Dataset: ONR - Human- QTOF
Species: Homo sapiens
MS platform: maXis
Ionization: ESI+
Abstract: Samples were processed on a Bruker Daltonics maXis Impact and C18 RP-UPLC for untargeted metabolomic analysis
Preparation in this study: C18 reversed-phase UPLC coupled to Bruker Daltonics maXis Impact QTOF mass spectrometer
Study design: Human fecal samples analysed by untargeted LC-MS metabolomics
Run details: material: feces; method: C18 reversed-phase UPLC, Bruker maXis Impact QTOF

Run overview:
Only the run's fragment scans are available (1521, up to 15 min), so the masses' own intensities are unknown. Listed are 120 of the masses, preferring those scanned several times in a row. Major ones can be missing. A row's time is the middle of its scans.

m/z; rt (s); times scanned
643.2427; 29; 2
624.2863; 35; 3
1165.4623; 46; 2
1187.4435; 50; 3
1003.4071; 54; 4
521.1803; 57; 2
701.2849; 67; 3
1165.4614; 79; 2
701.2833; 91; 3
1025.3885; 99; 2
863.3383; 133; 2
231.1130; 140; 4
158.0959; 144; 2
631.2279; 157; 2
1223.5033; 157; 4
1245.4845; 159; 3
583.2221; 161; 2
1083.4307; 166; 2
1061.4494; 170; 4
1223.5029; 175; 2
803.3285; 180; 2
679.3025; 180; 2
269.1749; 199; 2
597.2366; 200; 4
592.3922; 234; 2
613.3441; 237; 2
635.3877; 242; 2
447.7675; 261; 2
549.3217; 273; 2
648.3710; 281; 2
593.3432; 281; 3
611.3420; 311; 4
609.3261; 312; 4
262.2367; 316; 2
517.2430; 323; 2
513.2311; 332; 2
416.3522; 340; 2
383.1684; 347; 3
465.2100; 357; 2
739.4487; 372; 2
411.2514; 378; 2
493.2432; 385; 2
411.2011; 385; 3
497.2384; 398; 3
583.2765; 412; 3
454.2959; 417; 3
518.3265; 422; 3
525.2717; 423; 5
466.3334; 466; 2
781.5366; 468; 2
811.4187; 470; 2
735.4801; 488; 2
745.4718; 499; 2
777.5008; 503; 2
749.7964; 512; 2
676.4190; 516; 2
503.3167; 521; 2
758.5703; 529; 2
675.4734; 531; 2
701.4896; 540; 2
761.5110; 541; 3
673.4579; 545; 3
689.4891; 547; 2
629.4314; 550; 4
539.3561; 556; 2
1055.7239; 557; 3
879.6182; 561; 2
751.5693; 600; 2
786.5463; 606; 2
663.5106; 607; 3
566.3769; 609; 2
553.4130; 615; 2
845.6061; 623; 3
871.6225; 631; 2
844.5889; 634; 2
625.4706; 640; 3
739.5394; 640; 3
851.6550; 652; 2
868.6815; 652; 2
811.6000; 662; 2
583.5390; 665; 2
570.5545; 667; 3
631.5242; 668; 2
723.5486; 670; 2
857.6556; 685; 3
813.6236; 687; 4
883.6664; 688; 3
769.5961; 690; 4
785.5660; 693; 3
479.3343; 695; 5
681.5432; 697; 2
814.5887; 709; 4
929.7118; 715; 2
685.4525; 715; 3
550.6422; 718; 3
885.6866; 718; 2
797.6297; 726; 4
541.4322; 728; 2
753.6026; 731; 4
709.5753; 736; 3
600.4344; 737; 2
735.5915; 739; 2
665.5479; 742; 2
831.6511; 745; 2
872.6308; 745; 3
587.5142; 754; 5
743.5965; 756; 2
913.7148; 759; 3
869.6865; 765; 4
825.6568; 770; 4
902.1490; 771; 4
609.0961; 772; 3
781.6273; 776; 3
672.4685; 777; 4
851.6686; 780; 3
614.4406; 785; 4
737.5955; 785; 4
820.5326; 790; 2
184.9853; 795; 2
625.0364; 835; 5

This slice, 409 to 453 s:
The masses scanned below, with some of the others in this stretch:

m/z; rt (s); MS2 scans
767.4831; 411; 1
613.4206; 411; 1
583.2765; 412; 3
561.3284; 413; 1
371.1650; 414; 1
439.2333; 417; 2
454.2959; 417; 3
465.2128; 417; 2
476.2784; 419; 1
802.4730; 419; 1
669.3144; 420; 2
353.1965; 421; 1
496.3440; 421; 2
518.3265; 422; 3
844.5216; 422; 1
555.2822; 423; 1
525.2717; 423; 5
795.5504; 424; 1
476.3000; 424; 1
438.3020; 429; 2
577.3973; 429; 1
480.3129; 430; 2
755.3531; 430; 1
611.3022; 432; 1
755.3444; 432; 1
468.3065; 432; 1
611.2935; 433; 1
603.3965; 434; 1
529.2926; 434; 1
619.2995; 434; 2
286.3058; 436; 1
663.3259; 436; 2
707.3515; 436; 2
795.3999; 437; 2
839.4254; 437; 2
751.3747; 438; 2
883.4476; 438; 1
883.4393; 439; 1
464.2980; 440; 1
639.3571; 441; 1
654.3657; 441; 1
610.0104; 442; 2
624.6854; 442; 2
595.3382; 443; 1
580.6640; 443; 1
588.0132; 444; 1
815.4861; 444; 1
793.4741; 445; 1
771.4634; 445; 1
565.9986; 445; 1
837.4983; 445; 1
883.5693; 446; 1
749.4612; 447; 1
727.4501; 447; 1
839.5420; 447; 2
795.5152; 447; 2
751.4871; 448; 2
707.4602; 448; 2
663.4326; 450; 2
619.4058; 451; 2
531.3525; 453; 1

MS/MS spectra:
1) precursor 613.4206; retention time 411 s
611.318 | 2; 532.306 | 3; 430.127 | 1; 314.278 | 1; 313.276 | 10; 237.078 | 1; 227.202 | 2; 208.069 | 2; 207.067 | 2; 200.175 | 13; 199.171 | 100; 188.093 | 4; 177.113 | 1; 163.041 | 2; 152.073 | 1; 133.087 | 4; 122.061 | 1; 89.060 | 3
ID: [M+H]+ of C30H60O12; best candidate, uncertain: CCCCCCCCCC(=O)OCCOCCOCCOCCOCCOCCOCCOCCOCCOCCO. (p = 0.67).
Assigned peaks:
  199.171 C12H23O2+
  313.276 C19H37O3+
Candidates for C30H60O12 [M+H]+, with the chance of each:
  CCCCCCCCCC(=O)OCCOCCOCCOCCOCCOCCOCCOCCOCCOCCO (0.67)
  none of these (0.33)

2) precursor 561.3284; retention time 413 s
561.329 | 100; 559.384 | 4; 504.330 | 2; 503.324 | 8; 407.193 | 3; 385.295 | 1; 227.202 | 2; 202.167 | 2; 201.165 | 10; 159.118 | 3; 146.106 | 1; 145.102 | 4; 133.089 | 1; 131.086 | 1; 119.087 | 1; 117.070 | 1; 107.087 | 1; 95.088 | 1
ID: Fragments with one fitting formula: 107.087 C8H11+.

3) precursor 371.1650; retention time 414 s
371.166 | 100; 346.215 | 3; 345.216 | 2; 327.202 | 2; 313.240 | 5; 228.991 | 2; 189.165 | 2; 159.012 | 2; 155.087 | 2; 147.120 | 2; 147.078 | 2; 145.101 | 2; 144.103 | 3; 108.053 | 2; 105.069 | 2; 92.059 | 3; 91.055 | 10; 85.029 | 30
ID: Ranked ion formulas (unconfirmed): C17H27N2O5S+, score 0.10.

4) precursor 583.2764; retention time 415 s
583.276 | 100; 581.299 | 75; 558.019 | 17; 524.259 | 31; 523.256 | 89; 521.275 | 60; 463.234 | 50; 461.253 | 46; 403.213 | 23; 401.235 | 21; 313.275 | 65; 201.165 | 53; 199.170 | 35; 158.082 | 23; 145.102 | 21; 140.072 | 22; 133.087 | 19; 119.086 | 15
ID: Best ion formula, uncertain: C27H44NaO12+. This scan alone may not settle the call. (p = 0.71).
Assigned peaks:
  119.086 C9H11+
  133.087 C6H13O3+
  145.102 C11H13+
  199.170 C12H23O2+
  201.165 C15H21+
  313.275 C19H37O3+
  403.213 C21H32NaO6+
  521.275 C26H42NaO9+ loss of CH2O3
  583.276 C27H44NaO12+ (precursor)

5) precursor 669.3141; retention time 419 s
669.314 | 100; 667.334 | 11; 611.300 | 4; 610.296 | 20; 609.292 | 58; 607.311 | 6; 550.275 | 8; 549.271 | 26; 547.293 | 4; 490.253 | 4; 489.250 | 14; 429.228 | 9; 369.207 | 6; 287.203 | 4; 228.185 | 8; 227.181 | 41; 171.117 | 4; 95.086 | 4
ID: Best ion formula, uncertain: C31H50NaO14+. This scan alone may not settle the call. (p = 0.70).
Assigned peaks:
  95.086 C7H11+
  171.117 C13H15+
  227.181 C17H23+
  287.203 C19H27O2+
  369.207 C21H30NaO4+
  429.228 C23H34NaO6+
  489.250 C25H38NaO8+
  607.311 C30H48NaO11+ loss of CH2O3
  669.314 C31H50NaO14+ (precursor)

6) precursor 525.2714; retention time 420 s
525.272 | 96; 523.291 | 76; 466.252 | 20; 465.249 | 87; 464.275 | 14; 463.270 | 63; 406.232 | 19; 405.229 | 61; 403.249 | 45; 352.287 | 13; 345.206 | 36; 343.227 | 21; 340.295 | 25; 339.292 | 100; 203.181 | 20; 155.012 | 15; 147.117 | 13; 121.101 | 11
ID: Losses from the precursor: C2H4O2 to 465.249, C6H12O6 to 345.206.

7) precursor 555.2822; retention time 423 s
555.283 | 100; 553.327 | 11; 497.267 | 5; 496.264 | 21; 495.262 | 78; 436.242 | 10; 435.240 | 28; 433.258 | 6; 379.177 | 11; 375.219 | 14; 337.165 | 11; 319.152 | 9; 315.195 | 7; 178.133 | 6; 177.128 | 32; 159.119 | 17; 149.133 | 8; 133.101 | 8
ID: Losses from the precursor: C2H4O2 to 495.262, C6H12O6 to 375.219. Fragments with one fitting formula: 149.133 C11H17+. Ranked ion formulas (unconfirmed): C28H43O11+, score 0.37.

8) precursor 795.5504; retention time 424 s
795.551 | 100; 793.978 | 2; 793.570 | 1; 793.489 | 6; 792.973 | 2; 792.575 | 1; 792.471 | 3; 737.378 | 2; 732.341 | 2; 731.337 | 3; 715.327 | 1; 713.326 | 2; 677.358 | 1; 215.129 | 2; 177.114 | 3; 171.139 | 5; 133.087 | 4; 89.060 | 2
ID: Fragments with one fitting formula: 89.060 C4H9O2+.

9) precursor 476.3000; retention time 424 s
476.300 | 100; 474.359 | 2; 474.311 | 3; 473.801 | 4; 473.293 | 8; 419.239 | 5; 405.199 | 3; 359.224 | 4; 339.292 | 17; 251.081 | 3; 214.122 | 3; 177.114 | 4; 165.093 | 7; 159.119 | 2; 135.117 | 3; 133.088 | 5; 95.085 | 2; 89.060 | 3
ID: Fragments with one fitting formula: 89.060 C4H9O2+.

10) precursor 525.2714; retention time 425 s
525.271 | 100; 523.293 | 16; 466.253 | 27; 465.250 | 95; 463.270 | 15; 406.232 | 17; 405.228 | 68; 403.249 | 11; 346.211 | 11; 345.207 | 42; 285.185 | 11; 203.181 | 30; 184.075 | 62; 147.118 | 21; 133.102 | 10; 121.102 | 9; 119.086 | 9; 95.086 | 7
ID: Losses from the precursor: C2H4O2 to 465.250, C6H12O6 to 345.207. Fragments with one fitting formula: 121.102 C9H13+, 95.086 C7H11+. Ranked ion formulas (unconfirmed): C27H41O10+, score 0.15.

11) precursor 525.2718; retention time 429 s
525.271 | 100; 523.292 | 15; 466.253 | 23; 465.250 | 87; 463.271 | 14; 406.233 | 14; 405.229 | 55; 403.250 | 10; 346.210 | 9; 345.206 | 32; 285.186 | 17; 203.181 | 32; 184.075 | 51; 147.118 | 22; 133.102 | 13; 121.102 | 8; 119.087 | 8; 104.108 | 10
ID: Losses from the precursor: C2H4O2 to 465.250, C6H12O6 to 345.206. Fragments with one fitting formula: 104.108 C5H14NO+.

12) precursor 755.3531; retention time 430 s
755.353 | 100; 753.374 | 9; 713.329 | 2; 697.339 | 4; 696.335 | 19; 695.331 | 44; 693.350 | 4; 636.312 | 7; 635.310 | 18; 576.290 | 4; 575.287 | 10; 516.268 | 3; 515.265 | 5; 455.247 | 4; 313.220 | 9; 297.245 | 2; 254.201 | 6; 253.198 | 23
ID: Losses from the precursor: C2H4O2 to 695.331, C6H12O6 to 575.287. Ranked ion formulas (unconfirmed): C37H55O16+, score 0.20.

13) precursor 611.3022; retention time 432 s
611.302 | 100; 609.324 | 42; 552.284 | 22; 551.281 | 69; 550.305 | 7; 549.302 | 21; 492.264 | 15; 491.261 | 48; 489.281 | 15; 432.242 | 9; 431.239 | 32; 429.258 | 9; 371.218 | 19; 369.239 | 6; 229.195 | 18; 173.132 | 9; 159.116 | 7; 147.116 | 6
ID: Losses from the precursor: C2H4O2 to 551.281, C6H12O6 to 431.239.

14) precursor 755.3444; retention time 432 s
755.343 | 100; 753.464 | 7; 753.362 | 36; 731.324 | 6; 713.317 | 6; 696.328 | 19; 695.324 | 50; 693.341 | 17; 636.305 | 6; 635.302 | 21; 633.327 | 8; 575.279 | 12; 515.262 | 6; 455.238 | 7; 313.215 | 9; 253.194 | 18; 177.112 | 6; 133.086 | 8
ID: Losses from the precursor: C2H4O2 to 695.324, C6H12O6 to 575.279.

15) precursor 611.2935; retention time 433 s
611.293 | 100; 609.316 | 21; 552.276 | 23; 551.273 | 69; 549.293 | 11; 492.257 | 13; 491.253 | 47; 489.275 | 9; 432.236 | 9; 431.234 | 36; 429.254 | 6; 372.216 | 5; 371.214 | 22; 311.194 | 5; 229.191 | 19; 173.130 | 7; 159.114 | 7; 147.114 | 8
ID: Losses from the precursor: C2H4O2 to 551.273, C6H12O6 to 431.234.

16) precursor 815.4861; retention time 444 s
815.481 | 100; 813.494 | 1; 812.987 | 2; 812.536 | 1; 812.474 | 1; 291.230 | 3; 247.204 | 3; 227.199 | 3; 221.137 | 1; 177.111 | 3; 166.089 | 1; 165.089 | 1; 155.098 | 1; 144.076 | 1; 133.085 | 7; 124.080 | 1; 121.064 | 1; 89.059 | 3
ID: Fragments with one fitting formula: 89.059 C4H9O2+.

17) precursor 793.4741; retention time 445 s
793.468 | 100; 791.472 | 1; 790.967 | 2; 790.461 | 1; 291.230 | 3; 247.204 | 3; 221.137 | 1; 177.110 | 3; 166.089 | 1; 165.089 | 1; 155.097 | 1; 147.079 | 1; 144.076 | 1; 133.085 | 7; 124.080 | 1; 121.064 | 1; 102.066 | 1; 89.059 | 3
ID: Fragments with one fitting formula: 89.059 C4H9O2+.

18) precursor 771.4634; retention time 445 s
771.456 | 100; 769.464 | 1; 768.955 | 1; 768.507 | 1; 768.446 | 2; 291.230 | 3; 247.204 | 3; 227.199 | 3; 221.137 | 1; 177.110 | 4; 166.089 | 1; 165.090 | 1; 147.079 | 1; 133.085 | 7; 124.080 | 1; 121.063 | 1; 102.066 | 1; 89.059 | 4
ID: Fragments with one fitting formula: 89.059 C4H9O2+.

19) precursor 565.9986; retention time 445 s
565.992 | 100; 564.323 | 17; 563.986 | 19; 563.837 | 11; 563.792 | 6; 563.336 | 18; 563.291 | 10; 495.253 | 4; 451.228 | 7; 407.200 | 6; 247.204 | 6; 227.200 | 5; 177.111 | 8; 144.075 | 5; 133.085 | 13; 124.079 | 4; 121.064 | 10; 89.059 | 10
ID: Fragments with one fitting formula: 144.075 C5H10N3O2+, 89.059 C4H9O2+.

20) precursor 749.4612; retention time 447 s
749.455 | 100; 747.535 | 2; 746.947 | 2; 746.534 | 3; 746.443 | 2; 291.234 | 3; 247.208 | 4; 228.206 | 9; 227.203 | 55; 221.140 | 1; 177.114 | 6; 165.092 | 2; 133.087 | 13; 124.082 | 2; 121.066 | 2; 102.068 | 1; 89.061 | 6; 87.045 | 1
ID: Fragments with one fitting formula: 89.061 C4H9O2+. Ranked ion formulas (unconfirmed): C45H65O9+, score 0.18.

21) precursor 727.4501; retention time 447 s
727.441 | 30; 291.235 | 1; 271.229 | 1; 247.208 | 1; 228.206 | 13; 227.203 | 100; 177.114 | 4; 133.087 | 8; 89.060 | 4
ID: Ranked ion formulas (unconfirmed): C35H67O15+, score 0.23.

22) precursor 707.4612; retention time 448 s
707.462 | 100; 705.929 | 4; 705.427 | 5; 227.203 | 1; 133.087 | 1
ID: Best ion formula, uncertain: C35H68N2O10P+. This ion alone may not settle the call.

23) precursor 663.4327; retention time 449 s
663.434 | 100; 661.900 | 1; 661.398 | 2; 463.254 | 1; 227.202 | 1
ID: Composition C32H64NaO12+; not identified further. This ion alone may not settle the call.

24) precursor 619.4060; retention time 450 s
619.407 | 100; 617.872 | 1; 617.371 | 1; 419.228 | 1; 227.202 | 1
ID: Likely formula C30H60O11 ([M+Na]+, ion C30H60NaO11+). (p = 0.85).
Assigned peaks:
  227.202 C14H27O2+
  419.228 C18H36NaO9+
  619.407 C30H60NaO11+ (precursor)
Candidates for C30H60O11 [M+Na]+, with the chance of each:
  CCCCCCCCCCCC(=O)OCCOCCOCCOCCOCCOCCOCCOCCOCCO (0.47)
  none of these (0.53)

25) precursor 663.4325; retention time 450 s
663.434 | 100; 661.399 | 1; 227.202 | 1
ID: Composition C32H64NaO12+; not identified further. This ion alone may not settle the call.

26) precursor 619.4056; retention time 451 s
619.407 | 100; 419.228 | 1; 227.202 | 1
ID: Likely formula C30H60O11 ([M+Na]+, ion C30H60NaO11+). (p = 0.72).
Assigned peaks:
  227.202 C14H27O2+
  419.228 C18H36NaO9+
  619.407 C30H60NaO11+ (precursor)
Candidates for C30H60O11 [M+Na]+, with the chance of each:
  CCCCCCCCCCCC(=O)OCCOCCOCCOCCOCCOCCOCCOCCOCCO (0.39)
  none of these (0.61)

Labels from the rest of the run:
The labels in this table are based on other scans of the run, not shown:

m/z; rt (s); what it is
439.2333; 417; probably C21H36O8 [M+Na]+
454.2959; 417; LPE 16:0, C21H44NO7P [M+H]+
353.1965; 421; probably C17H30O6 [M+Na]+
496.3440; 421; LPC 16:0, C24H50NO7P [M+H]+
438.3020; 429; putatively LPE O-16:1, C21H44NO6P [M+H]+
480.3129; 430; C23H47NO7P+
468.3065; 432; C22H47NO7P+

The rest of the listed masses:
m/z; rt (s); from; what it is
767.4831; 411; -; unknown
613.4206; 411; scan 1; tentatively CCCCCCCCCC(=O)OCCOCCOCCOCCOCCOCCOCCOCCOCCOCCO, C30H60O12 [M+H]+, usually a lab contaminant
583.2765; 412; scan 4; tentatively C27H44NaO12+
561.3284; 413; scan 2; unknown
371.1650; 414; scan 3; unknown
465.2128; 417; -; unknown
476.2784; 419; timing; probably [M+Na]+ of the molecule that gives 454.2959 (LPE 16:0)
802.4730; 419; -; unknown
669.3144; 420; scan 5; tentatively C31H50NaO14+
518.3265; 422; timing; probably [M+Na]+ of the molecule that gives 496.3440 (LPC 16:0)
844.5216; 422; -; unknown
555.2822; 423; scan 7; unknown
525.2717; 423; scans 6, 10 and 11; unknown
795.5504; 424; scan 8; unknown
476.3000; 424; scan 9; unknown
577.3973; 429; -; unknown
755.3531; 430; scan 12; unknown
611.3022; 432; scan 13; unknown
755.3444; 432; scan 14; unknown
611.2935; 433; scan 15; unknown
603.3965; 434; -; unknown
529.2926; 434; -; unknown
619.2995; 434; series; probably an ethoxylated polymer, one of a series with steps of C2H4O
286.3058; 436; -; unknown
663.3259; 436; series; probably an ethoxylated polymer, one of a series with steps of C2H4O
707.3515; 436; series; probably an ethoxylated polymer, one of a series with steps of C2H4O
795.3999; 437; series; probably an ethoxylated polymer, one of a series with steps of C2H4O
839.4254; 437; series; probably an ethoxylated polymer, one of a series with steps of C2H4O
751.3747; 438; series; probably an ethoxylated polymer, one of a series with steps of C2H4O
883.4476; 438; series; probably an ethoxylated polymer, one of a series with steps of C2H4O
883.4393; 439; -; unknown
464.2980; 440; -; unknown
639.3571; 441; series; probably an ethoxylated polymer, one of a series with steps of C2H4O
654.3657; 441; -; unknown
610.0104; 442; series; probably an ethoxylated polymer, one of a series with steps of C2H4O
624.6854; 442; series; probably an ethoxylated polymer, one of a series with steps of C2H4O
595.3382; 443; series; probably an ethoxylated polymer, one of a series with steps of C2H4O
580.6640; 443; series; probably an ethoxylated polymer, one of a series with steps of C2H4O
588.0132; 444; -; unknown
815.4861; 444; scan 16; unknown
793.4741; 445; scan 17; unknown
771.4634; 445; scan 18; unknown
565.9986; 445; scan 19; unknown
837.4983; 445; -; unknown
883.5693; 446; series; probably an ethoxylated polymer, one of a series with steps of C2H4O
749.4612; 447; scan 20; unknown
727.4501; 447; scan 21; unknown
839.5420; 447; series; probably an ethoxylated polymer, one of a series with steps of C2H4O
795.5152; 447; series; probably an ethoxylated polymer, one of a series with steps of C2H4O
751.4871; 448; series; probably an ethoxylated polymer, one of a series with steps of C2H4O
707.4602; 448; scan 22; tentatively C35H68N2O10P+
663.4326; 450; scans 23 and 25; probably C32H64NaO12+, in a PEG-type series, so probably a contaminant
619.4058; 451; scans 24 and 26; probably C30H60O11 [M+Na]+, in a PEG-type series, so probably a contaminant
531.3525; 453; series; probably an ethoxylated polymer, one of a series with steps of C2H4O

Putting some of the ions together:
- At 417 s, 2 masses probably come from one molecule, LPE 16:0 (C21H44NO7P): 454.2959 [M+H]+ and 476.2784 [M+Na]+.
- At 421 s, 2 masses probably come from one molecule, LPC 16:0 (C24H50NO7P): 496.3440 [M+H]+ and 518.3265 [M+Na]+.